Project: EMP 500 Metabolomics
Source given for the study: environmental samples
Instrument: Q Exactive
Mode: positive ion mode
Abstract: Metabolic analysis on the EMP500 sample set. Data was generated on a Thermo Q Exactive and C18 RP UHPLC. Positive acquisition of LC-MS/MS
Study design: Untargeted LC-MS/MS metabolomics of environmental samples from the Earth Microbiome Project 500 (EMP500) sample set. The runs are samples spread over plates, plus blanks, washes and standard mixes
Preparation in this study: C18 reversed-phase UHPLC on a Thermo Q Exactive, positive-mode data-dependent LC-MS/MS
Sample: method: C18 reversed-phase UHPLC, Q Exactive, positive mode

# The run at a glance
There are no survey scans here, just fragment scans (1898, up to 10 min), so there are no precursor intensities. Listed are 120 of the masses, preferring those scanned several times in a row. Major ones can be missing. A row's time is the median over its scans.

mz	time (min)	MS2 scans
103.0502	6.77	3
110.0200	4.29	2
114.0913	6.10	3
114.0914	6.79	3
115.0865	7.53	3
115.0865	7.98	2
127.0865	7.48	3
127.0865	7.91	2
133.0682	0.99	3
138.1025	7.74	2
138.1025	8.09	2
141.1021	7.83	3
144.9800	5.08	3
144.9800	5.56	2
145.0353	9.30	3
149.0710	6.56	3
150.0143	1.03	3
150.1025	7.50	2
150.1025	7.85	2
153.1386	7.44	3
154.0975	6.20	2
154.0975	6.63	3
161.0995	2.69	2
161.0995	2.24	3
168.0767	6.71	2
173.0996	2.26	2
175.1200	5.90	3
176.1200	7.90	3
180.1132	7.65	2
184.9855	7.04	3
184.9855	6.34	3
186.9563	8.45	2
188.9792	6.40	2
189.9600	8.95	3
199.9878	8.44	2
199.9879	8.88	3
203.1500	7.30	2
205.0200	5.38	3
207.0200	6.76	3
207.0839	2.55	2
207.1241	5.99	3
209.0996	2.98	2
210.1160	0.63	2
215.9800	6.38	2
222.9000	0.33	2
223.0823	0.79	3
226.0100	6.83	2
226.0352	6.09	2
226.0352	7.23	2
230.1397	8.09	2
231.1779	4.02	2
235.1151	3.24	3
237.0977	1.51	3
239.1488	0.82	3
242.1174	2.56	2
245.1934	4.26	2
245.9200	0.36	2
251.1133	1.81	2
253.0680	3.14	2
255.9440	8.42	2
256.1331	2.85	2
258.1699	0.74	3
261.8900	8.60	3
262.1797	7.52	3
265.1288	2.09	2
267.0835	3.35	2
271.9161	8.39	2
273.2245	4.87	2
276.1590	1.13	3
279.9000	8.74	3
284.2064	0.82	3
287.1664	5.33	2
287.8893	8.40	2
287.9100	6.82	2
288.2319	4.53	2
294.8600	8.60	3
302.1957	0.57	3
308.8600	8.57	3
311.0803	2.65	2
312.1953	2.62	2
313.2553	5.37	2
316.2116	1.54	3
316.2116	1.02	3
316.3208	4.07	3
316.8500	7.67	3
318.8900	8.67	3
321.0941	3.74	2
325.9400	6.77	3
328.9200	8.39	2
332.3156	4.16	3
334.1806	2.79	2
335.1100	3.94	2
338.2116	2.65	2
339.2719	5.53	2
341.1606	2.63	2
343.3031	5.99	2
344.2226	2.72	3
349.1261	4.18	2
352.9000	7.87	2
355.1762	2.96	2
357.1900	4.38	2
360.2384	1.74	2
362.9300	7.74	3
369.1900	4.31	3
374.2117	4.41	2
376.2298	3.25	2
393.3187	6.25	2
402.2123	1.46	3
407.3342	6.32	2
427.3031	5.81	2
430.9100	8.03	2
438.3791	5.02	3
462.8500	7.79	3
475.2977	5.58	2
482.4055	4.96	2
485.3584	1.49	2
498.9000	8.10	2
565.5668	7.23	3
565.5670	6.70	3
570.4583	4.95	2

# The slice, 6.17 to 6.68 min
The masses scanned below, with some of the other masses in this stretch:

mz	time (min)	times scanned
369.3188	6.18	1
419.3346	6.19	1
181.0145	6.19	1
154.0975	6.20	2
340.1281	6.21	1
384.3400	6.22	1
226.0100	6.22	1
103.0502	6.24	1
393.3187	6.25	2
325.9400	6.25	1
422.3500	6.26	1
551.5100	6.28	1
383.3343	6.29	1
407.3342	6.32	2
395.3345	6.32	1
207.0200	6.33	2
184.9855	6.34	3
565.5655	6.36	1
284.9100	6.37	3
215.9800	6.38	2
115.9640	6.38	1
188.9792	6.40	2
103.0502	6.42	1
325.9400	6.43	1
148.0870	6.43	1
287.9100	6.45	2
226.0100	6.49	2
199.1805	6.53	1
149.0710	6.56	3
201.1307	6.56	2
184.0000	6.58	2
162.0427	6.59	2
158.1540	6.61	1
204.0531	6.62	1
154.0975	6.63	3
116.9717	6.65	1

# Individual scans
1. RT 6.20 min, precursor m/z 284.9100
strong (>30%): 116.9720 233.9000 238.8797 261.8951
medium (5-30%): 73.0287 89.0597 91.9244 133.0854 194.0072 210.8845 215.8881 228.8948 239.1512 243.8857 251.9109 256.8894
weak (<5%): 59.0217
Reads as inorganic or metal-containing ion.

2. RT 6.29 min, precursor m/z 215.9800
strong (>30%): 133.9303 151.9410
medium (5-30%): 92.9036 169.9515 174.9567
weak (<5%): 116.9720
Reads as inorganic or metal-containing ion.

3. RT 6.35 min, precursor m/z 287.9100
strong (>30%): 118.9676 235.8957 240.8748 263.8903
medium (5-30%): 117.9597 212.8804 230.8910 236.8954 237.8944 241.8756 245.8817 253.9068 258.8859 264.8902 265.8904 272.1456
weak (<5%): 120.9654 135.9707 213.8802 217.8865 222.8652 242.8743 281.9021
Reads as inorganic or metal-containing ion.

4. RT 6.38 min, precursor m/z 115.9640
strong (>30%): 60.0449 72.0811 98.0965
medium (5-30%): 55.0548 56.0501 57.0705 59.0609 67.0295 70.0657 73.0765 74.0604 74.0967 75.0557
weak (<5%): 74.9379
No formula scored well. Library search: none.

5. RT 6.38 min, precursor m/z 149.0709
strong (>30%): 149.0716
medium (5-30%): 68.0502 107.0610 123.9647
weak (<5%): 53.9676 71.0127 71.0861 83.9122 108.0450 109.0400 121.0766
Composition C8H9N2O+; not identified further.
Peak formulas, by exact mass: 68.0502 C4H6N+ loss of C4H3NO | 107.0610 C6H7N2+ loss of C2H2O | 108.0450 C6H6NO+ loss of C2H3N | 109.0400 C5H5N2O+ loss of C3H4 | 121.0766 C7H9N2+ loss of CO | 149.0716 C8H9N2O+ (precursor)

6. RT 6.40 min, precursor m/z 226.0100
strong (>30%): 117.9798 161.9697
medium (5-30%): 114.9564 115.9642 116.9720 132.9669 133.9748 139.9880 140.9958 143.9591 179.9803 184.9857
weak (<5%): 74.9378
Reads as inorganic or metal-containing ion.

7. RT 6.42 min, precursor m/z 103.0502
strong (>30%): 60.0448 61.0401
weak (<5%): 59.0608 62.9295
[M+H]+ of C3H6N2O2, probably Acetylurea, CC(=O)NC(N)=O.
Peak formulas, by exact mass: 59.0608 C2H7N2+ loss of CO2 | 60.0448 C2H6NO+ loss of HNCO
Structure candidates for C3H6N2O2 [M+H]+, most likely first: 80% Acetylurea, CC(=O)NC(N)=O | 20% none of these

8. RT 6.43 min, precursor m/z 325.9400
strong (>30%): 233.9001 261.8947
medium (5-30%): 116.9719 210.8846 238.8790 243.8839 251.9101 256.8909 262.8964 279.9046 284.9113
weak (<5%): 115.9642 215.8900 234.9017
Reads as inorganic or metal-containing ion.

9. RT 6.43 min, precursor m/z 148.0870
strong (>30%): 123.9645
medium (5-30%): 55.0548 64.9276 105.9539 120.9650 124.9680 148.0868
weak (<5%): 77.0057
Composition C8H10N3+; not identified further. A better scan would help confirm this. Some main peaks are unassigned, so the spectrum may be mixed.

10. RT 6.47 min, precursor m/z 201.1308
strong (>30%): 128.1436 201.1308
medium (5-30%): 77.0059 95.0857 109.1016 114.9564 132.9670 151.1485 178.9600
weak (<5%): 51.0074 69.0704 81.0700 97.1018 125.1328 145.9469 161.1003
Best ion formula, uncertain: C11H21OS+.

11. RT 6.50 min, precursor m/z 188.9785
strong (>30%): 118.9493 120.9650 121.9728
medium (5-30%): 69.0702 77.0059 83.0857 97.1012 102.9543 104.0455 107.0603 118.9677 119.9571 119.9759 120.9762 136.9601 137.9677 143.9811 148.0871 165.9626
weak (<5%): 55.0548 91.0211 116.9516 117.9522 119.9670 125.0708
Reads as inorganic or metal-containing ion.

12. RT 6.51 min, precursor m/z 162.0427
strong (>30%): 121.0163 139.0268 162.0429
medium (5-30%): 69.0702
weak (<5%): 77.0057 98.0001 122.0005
Probably not a sample metabolite as such: calcium adduct ion, CaC2H10N4O2+.

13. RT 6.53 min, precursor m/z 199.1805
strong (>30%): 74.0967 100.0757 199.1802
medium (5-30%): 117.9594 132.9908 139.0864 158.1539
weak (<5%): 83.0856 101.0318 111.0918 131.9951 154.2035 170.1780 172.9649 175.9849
Likely formula C11H22N2O ([M+H]+, ion C11H23N2O+).
Peak formulas, by exact mass: 74.0967 C4H12N+ | 83.0856 C6H11+ | 100.0757 C5H10NO+ loss of C6H13N | 158.1539 C9H20NO+ loss of C2H3N | 199.1802 C11H23N2O+ (precursor)
Structure candidates for C11H22N2O [M+H]+, most likely first: 36% 3-cyclohexyl-1,1-diethylurea, CCN(CC)C(=O)NC1CCCCC1 | 64% none of these

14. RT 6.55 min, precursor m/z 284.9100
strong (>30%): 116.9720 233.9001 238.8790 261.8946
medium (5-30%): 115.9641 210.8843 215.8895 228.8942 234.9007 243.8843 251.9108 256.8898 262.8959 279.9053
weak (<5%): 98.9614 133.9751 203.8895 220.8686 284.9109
Reads as inorganic or metal-containing ion.

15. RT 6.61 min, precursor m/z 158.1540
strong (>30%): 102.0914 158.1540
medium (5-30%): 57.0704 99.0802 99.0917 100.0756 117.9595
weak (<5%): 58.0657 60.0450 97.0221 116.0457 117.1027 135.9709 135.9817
Likely formula C9H19NO ([M+H]+, ion C9H20NO+).
Peak formulas, by exact mass: 57.0704 C4H9+ | 58.0657 C3H8N+ | 60.0450 C2H6NO+ loss of C7H14 | 99.0802 C6H11O+ loss of C3H9N | 100.0756 C5H10NO+ loss of C4H10 | 102.0914 C5H12NO+ loss of C4H8 | 158.1540 C9H20NO+ (precursor)
Structure candidates for C9H19NO [M+H]+, most likely first: 8% N,N-dibutylformamide, CCCCN(C=O)CCCC | 5% N-heptylacetamide, CCCCCCCNC(C)=O | 5% 3-methyl-N-propylpentanamide, CCCNC(=O)CC(C)CC | 82% none of these

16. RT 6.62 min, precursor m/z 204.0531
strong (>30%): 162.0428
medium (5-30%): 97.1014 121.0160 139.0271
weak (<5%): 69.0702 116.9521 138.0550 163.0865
Best ion formula, uncertain: C8H11KN3O+. Another ion of the same compound would help confirm this.
Peak formulas, by exact mass: 121.0160 C4H6KN2+ loss of C4H5NO | 139.0271 C4H8KN2O+ loss of C4H3N | 162.0428 C6H9KN3+ loss of C2H2O

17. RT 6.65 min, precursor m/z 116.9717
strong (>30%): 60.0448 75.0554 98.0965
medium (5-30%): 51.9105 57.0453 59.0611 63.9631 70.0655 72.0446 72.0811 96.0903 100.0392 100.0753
No formula scored well. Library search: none.

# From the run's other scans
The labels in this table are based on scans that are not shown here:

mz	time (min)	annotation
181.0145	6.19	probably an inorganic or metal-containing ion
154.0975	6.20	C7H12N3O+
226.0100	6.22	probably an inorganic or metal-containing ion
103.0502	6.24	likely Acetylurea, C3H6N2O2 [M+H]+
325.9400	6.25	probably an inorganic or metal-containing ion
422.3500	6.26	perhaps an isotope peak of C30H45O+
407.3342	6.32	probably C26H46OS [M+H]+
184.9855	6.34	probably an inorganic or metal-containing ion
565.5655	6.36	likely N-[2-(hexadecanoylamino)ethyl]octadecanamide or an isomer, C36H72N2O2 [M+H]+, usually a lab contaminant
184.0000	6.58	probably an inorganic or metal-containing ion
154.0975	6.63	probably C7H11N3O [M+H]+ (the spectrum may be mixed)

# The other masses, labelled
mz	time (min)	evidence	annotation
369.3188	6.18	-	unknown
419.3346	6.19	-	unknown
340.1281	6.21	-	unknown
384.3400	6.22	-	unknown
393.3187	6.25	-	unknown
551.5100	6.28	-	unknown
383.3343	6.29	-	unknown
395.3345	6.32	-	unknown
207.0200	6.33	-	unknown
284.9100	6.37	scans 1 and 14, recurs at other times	probably an inorganic or metal-containing ion (perhaps background, or a peak's tail)
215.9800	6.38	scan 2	probably an inorganic or metal-containing ion
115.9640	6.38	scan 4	unknown
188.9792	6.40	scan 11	probably an inorganic or metal-containing ion
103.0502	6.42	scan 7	likely Acetylurea, C3H6N2O2 [M+H]+
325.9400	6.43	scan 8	probably an inorganic or metal-containing ion
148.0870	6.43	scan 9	probably C8H10N3+ (the spectrum may be mixed)
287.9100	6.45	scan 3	probably an inorganic or metal-containing ion
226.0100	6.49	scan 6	probably an inorganic or metal-containing ion
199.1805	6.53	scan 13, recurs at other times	probably C11H22N2O [M+H]+ (perhaps background, or a peak's tail)
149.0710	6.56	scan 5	C8H9N2O+
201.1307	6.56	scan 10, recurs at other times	tentatively C11H21OS+ (perhaps background, or a peak's tail)
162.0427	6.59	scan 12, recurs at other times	probably a calcium adduct ion (perhaps background, or a peak's tail)
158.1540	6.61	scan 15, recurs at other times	probably C9H19NO [M+H]+ (perhaps background, or a peak's tail)
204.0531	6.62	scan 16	tentatively C8H11KN3O+
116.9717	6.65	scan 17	unknown